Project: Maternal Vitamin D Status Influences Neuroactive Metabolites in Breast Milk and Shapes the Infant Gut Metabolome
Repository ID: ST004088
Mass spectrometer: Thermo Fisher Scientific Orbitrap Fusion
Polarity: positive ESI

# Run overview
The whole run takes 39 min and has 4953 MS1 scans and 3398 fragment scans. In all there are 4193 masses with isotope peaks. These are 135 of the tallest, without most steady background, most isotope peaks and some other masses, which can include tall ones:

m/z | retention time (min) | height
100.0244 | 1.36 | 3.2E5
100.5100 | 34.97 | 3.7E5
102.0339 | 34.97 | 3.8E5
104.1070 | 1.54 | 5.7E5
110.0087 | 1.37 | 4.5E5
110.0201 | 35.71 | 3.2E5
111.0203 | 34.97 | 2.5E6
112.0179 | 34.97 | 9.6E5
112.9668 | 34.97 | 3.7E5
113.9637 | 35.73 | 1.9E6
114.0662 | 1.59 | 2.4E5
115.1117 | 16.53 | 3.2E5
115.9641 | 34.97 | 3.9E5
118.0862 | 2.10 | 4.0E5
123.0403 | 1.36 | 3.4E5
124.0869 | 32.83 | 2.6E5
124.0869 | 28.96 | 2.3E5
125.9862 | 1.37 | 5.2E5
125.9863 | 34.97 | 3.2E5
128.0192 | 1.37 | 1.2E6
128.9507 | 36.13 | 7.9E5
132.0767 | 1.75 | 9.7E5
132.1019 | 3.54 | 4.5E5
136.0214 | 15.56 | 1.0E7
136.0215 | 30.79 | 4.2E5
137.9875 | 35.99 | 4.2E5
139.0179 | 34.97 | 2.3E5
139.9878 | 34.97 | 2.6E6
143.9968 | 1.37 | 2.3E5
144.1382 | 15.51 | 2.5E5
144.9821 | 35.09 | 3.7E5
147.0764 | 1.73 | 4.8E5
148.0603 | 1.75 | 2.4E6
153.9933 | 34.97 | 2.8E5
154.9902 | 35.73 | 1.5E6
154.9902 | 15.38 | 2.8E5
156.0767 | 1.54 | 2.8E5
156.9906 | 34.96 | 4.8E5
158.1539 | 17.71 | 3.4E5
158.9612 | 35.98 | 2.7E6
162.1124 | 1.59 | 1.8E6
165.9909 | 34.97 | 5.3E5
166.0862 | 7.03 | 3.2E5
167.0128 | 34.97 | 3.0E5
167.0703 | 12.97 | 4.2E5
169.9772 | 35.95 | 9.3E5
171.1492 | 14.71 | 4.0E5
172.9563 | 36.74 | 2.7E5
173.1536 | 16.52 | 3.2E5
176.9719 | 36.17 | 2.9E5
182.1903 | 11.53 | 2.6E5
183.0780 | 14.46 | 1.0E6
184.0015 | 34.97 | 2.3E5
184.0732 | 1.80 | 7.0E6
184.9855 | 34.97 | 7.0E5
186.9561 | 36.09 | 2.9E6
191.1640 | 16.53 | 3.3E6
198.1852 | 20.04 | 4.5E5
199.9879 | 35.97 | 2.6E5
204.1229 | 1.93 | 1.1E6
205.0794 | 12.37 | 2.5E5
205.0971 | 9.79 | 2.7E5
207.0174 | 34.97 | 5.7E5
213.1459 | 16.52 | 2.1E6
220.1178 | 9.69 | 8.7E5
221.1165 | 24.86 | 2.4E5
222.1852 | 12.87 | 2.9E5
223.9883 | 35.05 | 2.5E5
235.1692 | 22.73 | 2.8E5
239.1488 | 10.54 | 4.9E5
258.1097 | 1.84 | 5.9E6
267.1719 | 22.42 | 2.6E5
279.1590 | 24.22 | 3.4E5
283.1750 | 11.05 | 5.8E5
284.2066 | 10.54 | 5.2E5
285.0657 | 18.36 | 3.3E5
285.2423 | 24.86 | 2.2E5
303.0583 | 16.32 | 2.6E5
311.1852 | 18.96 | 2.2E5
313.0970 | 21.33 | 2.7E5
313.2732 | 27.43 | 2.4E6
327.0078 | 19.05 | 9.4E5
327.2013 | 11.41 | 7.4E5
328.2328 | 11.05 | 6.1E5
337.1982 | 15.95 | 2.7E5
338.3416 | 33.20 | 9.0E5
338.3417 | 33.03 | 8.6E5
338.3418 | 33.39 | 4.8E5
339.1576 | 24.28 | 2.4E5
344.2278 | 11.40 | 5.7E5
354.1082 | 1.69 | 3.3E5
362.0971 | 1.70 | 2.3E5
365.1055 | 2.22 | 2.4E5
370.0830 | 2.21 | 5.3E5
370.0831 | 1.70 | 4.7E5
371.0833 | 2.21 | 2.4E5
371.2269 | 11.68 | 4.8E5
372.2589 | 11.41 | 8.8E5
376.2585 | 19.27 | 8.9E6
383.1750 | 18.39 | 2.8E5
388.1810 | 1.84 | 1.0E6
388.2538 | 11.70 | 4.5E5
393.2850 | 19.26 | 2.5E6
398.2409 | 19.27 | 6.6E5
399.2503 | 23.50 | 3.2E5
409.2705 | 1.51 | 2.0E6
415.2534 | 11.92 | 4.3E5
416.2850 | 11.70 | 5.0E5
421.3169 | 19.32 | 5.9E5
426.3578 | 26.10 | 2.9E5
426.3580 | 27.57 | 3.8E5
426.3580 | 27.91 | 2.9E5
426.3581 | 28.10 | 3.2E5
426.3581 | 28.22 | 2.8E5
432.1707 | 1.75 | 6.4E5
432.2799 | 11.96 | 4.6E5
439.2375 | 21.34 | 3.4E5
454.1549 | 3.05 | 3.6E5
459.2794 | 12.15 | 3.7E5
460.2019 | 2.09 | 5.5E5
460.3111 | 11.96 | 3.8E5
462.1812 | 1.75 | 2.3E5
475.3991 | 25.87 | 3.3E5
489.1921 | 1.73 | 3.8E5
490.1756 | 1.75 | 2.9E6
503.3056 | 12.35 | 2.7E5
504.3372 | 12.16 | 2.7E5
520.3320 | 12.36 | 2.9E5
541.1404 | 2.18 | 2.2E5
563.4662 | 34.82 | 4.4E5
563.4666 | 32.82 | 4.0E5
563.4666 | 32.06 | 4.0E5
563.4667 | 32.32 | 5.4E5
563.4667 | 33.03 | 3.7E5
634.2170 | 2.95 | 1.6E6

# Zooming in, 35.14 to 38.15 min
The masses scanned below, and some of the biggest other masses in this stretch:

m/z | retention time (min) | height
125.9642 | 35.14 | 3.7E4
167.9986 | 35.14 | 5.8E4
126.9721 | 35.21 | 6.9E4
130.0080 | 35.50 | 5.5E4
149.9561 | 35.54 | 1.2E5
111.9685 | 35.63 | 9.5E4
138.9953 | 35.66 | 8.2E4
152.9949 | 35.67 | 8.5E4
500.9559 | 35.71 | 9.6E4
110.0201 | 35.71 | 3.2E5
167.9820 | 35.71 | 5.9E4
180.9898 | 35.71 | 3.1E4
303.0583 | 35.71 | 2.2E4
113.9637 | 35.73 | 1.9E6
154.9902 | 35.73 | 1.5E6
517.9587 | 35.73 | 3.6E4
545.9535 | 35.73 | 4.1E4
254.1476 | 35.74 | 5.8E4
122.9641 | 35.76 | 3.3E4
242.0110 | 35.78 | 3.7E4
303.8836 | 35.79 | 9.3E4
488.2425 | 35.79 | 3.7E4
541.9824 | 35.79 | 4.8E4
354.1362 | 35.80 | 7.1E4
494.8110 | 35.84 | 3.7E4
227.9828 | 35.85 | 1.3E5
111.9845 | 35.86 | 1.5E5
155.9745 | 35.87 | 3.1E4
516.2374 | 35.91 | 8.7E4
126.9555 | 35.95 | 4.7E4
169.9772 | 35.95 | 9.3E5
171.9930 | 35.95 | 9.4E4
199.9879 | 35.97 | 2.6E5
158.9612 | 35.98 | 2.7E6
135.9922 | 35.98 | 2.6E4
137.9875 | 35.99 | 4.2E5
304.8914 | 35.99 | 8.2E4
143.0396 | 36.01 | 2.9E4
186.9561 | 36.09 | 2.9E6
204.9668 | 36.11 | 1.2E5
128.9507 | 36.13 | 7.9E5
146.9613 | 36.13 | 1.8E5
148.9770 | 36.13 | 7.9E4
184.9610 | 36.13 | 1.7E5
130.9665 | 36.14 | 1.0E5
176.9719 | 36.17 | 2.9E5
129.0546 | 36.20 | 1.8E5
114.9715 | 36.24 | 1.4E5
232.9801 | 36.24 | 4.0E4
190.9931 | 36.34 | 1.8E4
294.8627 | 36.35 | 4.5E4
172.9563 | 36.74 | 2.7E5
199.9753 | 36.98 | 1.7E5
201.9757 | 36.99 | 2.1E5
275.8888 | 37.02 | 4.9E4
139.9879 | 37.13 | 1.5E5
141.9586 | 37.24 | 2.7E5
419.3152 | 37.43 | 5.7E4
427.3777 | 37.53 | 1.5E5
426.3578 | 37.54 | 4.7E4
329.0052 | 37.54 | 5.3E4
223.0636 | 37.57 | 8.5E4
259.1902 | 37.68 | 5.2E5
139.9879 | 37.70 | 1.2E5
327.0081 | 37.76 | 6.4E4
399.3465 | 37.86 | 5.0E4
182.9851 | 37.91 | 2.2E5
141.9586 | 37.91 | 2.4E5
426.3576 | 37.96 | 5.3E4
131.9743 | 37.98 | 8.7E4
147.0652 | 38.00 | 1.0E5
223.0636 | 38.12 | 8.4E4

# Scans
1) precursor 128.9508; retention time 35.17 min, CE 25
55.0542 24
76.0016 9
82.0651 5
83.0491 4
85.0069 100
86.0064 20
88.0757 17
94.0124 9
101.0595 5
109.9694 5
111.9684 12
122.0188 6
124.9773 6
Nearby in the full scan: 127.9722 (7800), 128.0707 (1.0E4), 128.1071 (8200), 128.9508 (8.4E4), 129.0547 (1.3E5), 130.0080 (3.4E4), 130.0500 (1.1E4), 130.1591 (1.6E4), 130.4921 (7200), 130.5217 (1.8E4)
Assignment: Formula: undetermined. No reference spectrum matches. The spectrum may be mixed.

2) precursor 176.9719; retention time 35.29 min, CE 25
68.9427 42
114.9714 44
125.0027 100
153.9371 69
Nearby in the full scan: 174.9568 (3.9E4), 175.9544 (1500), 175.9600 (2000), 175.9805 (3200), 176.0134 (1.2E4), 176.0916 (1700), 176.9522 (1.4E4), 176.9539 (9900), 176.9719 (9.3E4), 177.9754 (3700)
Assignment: Likely inorganic or metal-containing ion.

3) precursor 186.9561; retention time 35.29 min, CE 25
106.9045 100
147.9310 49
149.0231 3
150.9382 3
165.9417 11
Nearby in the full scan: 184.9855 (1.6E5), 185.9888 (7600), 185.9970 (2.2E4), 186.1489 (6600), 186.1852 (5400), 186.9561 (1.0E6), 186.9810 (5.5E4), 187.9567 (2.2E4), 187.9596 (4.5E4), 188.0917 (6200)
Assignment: Likely inorganic or metal-containing ion.

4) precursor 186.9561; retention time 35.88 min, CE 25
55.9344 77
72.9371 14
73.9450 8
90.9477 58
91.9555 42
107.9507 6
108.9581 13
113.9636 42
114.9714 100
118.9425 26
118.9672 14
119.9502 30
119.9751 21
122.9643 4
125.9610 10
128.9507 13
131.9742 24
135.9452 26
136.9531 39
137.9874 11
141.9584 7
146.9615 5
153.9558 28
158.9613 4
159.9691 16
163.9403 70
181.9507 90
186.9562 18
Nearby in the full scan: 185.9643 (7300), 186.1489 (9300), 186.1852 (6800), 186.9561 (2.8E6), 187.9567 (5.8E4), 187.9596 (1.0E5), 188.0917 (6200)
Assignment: Likely inorganic or metal-containing ion.

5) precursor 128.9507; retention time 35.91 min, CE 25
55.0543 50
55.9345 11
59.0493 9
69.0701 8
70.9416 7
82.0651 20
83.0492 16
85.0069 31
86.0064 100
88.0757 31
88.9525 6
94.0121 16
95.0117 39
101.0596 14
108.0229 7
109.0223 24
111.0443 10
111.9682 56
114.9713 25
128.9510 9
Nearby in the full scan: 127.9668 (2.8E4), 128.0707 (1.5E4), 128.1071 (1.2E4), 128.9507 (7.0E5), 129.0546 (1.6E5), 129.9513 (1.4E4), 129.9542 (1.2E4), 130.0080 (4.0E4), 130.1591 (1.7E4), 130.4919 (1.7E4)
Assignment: Formula: undetermined. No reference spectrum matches.

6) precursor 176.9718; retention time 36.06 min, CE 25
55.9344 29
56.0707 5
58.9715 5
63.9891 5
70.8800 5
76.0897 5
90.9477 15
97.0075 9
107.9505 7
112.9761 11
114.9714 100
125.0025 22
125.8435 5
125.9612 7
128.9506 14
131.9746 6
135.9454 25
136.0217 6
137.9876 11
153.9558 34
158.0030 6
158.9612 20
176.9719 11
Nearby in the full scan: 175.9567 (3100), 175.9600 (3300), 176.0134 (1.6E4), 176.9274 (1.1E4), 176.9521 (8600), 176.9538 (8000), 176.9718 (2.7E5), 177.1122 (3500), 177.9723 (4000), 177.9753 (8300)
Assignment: Likely inorganic or metal-containing ion.

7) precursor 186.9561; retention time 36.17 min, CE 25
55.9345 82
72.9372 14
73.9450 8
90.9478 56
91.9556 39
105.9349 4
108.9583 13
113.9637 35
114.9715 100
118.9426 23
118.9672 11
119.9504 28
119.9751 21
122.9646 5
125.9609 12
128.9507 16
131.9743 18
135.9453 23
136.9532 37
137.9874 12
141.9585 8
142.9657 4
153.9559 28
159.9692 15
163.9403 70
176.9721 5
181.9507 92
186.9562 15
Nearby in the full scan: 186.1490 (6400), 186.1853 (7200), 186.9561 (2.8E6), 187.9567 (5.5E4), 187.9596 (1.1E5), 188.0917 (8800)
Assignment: Likely inorganic or metal-containing ion.

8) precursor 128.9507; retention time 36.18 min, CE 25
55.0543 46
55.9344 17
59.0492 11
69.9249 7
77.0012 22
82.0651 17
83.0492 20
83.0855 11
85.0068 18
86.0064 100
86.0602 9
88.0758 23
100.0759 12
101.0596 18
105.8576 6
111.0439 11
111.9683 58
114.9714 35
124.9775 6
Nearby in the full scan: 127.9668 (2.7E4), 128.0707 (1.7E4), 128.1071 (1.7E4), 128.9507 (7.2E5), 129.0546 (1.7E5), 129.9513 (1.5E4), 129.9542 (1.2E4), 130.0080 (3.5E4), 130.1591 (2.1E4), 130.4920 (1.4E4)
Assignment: Formula: undetermined. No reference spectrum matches.

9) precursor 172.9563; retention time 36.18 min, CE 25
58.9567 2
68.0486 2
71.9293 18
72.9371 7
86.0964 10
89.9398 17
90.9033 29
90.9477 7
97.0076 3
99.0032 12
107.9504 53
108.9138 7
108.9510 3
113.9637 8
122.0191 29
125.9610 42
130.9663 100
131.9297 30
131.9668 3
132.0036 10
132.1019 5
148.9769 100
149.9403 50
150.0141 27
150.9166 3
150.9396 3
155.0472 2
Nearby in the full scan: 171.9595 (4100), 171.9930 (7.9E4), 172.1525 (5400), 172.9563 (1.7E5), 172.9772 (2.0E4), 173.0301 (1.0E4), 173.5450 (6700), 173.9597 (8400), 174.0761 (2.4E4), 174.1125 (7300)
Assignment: Likely inorganic or metal-containing ion.

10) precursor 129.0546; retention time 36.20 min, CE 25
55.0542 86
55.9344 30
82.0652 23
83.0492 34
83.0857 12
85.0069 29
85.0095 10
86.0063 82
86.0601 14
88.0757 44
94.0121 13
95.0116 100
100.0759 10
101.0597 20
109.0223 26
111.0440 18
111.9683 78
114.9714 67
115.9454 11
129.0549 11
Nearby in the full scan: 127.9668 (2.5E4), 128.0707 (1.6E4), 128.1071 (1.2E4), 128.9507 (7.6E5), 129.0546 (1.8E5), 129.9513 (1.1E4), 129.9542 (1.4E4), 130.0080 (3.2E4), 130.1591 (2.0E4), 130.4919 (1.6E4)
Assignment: Tentative composition C6H9O3+. Much of the strong signal is not assigned to this ion. The spectrum may be mixed.

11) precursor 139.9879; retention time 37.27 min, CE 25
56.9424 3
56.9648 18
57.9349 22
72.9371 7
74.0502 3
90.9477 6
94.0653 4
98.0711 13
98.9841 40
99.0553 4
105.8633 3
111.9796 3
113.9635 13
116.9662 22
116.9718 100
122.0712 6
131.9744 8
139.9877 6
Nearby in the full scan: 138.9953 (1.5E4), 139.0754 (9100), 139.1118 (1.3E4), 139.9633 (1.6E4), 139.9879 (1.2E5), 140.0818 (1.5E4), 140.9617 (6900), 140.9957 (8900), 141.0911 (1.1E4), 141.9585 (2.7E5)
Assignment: Likely inorganic or metal-containing ion.

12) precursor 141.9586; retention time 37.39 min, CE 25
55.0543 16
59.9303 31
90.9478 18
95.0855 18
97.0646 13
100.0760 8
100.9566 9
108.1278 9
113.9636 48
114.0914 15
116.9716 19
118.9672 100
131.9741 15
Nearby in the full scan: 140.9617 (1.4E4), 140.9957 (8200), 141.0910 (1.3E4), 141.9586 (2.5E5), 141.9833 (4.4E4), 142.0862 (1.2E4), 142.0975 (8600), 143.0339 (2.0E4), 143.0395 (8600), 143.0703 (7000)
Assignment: Likely inorganic or metal-containing ion.

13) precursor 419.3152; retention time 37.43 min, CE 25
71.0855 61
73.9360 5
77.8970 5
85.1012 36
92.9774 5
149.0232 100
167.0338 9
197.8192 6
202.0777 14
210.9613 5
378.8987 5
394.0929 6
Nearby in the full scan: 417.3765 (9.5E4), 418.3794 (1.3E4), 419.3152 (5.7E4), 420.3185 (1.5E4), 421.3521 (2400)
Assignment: [M+H]+ of C26H42O4; probably Diisononyl phthalate, CC(C)CCCCCCOC(=O)c1ccccc1C(=O)OCCCCCCC(C)C or a near isomer. Likely class: Benzene and substituted derivatives.
Annotated peaks:
- 167.0338: C8H7O4+
- 149.0232: C8H5O3+
- 85.1012: C6H13+
- 71.0855: C5H11+
Possible structures for C26H42O4 [M+H]+ (probability):
- Diisononyl phthalate, CC(C)CCCCCCOC(=O)c1ccccc1C(=O)OCCCCCCC(C)C (0.21)
- Bis(3,5,5-trimethylhexyl) phthalate, CC(CCOC(=O)c1ccccc1C(=O)OCCC(C)CC(C)(C)C)CC(C)(C)C (0.09)
- bis(2,4-dimethylheptyl) benzene-1,2-dicarboxylate, CCCC(C)CC(C)COC(=O)c1ccccc1C(=O)OCC(C)CC(C)CCC (0.05)
- Dinonyl phthalate, CCCCCCCCCOC(=O)c1ccccc1C(=O)OCCCCCCCCC (0.04)
- not listed (0.61)

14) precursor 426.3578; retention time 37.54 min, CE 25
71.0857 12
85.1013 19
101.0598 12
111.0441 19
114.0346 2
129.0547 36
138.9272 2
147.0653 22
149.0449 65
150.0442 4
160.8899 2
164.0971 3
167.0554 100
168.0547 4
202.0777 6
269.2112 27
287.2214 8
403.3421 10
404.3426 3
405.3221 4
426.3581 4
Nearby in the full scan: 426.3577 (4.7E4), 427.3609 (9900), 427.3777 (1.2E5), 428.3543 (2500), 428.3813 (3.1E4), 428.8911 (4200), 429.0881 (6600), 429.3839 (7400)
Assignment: Likely siloxane background ion.

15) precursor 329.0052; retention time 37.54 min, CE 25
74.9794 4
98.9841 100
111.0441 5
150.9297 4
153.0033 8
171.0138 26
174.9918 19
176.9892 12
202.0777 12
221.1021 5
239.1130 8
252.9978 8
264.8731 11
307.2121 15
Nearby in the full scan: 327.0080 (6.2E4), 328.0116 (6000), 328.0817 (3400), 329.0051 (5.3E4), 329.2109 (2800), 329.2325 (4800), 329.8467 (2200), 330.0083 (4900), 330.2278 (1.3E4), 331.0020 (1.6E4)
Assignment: Tentative composition C9H19Cl3O4P+. What was isolated is the M+2 isotope of that ion.

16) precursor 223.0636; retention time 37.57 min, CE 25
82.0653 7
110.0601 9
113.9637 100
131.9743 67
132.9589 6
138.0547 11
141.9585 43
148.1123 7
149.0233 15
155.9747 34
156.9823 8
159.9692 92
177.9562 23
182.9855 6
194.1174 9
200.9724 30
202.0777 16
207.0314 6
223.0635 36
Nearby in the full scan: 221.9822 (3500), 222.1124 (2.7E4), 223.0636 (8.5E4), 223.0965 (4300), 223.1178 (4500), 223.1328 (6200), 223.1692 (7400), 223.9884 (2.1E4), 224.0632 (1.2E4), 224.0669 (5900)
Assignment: Small ions: 110.0601 C6H8NO+, 82.0653 C5H8N+. Formula: undetermined. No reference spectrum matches.

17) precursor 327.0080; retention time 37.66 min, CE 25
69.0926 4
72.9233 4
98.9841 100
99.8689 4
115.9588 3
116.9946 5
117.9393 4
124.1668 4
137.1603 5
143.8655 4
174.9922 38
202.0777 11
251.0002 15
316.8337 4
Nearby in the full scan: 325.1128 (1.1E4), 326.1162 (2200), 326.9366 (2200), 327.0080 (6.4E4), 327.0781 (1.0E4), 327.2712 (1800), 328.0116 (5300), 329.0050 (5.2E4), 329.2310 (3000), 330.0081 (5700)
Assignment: Tentative composition C9H19Cl3O4P+. This spectrum alone may not be enough to confirm it.

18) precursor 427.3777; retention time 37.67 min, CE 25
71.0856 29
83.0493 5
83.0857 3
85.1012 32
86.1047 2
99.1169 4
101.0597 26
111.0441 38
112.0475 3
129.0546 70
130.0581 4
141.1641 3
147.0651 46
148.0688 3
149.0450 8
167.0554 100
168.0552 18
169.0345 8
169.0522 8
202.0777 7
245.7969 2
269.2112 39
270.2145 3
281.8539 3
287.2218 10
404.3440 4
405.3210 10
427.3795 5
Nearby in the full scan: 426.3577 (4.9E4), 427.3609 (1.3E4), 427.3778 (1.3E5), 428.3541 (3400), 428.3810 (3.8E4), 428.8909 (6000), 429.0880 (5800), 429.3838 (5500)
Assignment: C26H51O4+; most likely C26H50O4 as [M+H]+. No structure assigned. Likely class: Fatty Acyls.
Annotated peaks:
- 427.3795: C26H51O4+ (precursor)
- 287.2218: C16H31O4+
- 269.2112: C16H29O3+
- 147.0651: C6H11O4+
- 129.0546: C6H9O3+
- 111.0441: C6H7O2+
- 101.0597: C5H9O2+
- 99.1169: C7H15+
- 85.1012: C6H13+
- 83.0493: C5H7O+
- 71.0856: C5H11+
Possible structures for C26H50O4 [M+H]+ (probability):
- bis(8-methylnonyl) hexanedioate, CC(C)CCCCCCCOC(=O)CCCCC(=O)OCCCCCCCC(C)C (0.13)
- didecyl hexanedioate, CCCCCCCCCCOC(=O)CCCCC(=O)OCCCCCCCCCC (0.05)
- CC(C)CCCC(C)CCOC(=O)CCCCC(=O)OCCC(C)CCCC(C)C (in silico) (0.04)
- bis(5-methyl-2-propan-2-ylhexyl) hexanedioate, CC(C)CCC(COC(=O)CCCCC(=O)OCC(CCC(C)C)C(C)C)C(C)C (0.04)
- bis(2-ethyloctyl) hexanedioate, CCCCCCC(CC)COC(=O)CCCCC(=O)OCC(CC)CCCCCC (0.04)
- not listed (0.70)

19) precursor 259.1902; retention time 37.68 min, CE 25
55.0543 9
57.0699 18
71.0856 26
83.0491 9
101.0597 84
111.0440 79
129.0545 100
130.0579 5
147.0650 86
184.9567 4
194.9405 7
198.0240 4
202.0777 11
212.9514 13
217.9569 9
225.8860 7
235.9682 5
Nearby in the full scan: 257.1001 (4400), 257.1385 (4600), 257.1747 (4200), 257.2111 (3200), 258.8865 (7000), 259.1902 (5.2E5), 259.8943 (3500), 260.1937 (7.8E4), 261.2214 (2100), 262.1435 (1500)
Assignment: [M+H]+ of C14H26O4; probably Mono(2-ethylhexyl) adipate, CCCCC(CC)COC(=O)CCCCC(=O)O or a near isomer.
Annotated peaks:
- 147.0650: C6H11O4+
- 129.0545: C6H9O3+
- 111.0440: C6H7O2+
- 101.0597: C5H9O2+
- 83.0491: C5H7O+
- 71.0856: C5H11+
- 57.0699: C4H9+
- 55.0543: C4H7+
Possible structures for C14H26O4 [M+H]+ (probability):
- Mono(2-ethylhexyl) adipate, CCCCC(CC)COC(=O)CCCCC(=O)O (0.20)
- Diisobutyl adipate, CC(C)COC(=O)CCCCC(=O)OCC(C)C (0.04)
- not listed (0.76)

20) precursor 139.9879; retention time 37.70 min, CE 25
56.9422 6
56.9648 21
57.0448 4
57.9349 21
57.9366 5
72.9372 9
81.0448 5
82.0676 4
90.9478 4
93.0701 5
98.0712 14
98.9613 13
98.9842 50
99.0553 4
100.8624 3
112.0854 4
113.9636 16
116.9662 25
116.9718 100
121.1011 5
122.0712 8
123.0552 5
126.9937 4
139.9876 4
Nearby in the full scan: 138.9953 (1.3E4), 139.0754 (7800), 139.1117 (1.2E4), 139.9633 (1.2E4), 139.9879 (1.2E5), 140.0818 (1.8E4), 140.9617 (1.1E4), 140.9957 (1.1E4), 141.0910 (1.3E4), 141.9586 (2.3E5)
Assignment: Likely inorganic or metal-containing ion.

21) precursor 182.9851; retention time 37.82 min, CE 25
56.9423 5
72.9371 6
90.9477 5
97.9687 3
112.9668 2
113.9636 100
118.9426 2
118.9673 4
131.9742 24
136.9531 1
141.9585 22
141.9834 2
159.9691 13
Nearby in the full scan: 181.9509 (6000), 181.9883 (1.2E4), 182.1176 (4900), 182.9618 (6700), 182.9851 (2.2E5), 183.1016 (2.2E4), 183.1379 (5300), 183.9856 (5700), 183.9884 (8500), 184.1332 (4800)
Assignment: Likely inorganic or metal-containing ion.

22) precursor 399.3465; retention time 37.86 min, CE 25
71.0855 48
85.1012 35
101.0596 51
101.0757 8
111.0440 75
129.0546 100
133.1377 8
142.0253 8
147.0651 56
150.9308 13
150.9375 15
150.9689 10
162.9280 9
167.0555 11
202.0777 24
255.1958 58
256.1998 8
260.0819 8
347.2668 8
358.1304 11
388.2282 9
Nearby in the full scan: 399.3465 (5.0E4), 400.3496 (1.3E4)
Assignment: C24H47O4+; most likely C24H46O4 as [M+H]+. No structure assigned. Likely class: Fatty Acyls.
Annotated peaks:
- 255.1958: C15H27O3+
- 147.0651: C6H11O4+
- 129.0546: C6H9O3+
- 111.0440: C6H7O2+
- 101.0596: C5H9O2+
- 85.1012: C6H13+
- 71.0855: C5H11+
Possible structures for C24H46O4 [M+H]+ (probability):
- bis(7-methyloctyl) hexanedioate, CC(C)CCCCCCOC(=O)CCCCC(=O)OCCCCCCC(C)C (0.21)
- bis(3,5,5-trimethylhexyl) hexanedioate, CC(CCOC(=O)CCCCC(=O)OCCC(C)CC(C)(C)C)CC(C)(C)C (0.05)
- not listed (0.74)

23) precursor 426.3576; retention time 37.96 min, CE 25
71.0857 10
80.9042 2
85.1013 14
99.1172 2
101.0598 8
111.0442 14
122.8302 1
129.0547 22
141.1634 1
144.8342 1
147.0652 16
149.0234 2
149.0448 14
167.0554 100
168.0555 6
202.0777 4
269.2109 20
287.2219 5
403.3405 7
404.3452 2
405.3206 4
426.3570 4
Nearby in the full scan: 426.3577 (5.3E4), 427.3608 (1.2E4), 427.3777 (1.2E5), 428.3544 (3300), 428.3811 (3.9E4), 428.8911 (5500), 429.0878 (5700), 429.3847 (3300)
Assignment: Likely siloxane background ion.

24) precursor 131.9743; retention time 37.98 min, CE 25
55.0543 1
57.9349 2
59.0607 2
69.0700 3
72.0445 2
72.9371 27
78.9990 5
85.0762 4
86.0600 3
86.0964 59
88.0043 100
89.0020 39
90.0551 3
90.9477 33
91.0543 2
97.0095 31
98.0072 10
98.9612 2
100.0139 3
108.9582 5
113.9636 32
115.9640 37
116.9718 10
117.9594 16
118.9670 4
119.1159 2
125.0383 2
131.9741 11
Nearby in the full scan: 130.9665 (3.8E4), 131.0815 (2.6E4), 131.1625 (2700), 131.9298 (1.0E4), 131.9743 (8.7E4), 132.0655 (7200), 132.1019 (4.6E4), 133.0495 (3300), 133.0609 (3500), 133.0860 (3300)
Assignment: Precursor loses H2O to 113.9636. Formula: undetermined. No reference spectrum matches.

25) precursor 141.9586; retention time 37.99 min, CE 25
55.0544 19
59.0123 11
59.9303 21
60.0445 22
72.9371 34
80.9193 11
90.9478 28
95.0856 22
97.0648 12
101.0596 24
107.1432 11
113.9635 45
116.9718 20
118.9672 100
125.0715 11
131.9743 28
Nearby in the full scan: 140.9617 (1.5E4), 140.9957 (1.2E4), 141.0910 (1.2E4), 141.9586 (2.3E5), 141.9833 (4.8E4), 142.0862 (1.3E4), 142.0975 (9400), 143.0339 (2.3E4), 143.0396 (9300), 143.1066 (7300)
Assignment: Likely inorganic or metal-containing ion.

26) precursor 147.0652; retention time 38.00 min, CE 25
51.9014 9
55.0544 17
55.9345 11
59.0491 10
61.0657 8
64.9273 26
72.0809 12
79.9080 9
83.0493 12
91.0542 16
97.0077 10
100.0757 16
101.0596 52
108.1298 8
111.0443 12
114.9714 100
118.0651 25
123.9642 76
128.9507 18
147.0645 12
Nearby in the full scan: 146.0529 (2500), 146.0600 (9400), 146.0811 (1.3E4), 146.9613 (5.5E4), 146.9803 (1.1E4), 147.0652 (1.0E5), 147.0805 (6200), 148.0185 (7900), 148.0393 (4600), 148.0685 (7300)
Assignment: Composition C6H11O4+; not identified further. Much of the strong signal is not assigned to this ion.

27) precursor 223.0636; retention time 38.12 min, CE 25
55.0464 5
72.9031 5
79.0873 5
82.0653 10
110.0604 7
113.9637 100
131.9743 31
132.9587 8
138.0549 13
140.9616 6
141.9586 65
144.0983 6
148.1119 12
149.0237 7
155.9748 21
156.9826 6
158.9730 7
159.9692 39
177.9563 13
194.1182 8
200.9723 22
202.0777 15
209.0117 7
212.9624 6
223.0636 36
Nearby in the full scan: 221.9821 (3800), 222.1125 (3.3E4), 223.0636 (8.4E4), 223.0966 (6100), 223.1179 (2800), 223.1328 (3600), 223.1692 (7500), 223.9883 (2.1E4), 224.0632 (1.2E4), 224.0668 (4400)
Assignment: Small ions: 110.0604 C6H8NO+, 82.0653 C5H8N+. Formula: undetermined. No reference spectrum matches.

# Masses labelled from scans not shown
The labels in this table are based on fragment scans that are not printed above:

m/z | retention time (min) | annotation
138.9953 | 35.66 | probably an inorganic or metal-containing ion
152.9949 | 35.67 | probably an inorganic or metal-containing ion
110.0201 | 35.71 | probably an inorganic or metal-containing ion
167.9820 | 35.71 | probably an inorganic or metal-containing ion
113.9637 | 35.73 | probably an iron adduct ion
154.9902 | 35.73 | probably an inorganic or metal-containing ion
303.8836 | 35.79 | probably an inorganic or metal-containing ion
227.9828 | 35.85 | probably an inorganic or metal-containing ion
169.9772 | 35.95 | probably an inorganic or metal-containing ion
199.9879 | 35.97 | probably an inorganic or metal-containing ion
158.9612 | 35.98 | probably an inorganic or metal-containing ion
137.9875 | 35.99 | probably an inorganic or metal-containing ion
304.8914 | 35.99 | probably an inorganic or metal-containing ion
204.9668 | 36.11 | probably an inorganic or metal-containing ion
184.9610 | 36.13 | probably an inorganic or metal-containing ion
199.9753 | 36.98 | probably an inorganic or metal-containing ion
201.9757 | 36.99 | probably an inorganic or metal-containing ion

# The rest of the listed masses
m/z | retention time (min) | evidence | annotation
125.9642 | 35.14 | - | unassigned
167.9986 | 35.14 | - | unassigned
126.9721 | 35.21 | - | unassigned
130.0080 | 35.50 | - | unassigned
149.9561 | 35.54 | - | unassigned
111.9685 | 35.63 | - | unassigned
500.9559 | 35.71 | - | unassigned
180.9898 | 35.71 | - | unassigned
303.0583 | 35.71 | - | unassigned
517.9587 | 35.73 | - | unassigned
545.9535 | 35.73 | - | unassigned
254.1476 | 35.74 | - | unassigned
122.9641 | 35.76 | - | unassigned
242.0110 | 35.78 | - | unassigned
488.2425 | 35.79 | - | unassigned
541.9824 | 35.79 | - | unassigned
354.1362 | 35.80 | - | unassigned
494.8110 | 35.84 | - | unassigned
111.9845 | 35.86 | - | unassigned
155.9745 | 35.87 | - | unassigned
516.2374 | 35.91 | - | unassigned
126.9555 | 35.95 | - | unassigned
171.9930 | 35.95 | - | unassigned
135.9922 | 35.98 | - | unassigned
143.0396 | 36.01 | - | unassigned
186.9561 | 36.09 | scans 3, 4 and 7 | probably an inorganic or metal-containing ion
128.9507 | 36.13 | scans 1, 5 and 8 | unassigned
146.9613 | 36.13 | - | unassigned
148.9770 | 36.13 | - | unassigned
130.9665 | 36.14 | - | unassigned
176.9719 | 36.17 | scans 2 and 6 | probably an inorganic or metal-containing ion
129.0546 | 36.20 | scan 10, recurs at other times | tentatively C6H9O3+ (the spectrum may be mixed) (perhaps background, or a peak's tail)
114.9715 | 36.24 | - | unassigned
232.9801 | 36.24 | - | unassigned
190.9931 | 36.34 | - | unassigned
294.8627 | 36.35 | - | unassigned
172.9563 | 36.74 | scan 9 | probably an inorganic or metal-containing ion
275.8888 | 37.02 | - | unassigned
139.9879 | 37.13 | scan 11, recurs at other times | probably an inorganic or metal-containing ion (perhaps background, or a peak's tail)
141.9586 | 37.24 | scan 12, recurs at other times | probably an inorganic or metal-containing ion (perhaps background, or a peak's tail)
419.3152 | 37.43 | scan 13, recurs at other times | likely Diisononyl phthalate or an isomer, C26H42O4 [M+H]+, usually a lab contaminant (perhaps background, or a peak's tail)
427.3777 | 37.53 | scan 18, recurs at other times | probably C26H50O4 [M+H]+ (perhaps background, or a peak's tail)
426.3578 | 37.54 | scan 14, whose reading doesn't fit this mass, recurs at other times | unassigned (perhaps background, or a peak's tail)
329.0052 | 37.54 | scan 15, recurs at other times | perhaps an isotope peak of C9H19Cl3O4P+ (perhaps background, or a peak's tail)
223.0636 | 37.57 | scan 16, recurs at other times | unassigned (perhaps background, or a peak's tail)
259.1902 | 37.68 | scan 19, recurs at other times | likely Mono(2-ethylhexyl) adipate or an isomer, C14H26O4 [M+H]+, usually a lab contaminant (perhaps background, or a peak's tail)
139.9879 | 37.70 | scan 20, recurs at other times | probably an inorganic or metal-containing ion (perhaps background, or a peak's tail)
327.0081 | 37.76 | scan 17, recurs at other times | tentatively C9H19Cl3O4P+ (perhaps background, or a peak's tail)
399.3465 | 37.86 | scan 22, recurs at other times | probably C24H46O4 [M+H]+ (perhaps background, or a peak's tail)
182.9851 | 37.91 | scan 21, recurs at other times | probably an inorganic or metal-containing ion (perhaps background, or a peak's tail)
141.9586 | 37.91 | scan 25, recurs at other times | probably an inorganic or metal-containing ion (perhaps background, or a peak's tail)
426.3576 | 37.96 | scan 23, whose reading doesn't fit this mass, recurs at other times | unassigned (perhaps background, or a peak's tail)
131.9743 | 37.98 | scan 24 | unassigned
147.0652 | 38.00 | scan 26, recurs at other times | probably C6H11O4+ (the spectrum may be mixed) (perhaps background, or a peak's tail)
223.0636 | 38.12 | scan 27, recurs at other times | unassigned (perhaps background, or a peak's tail)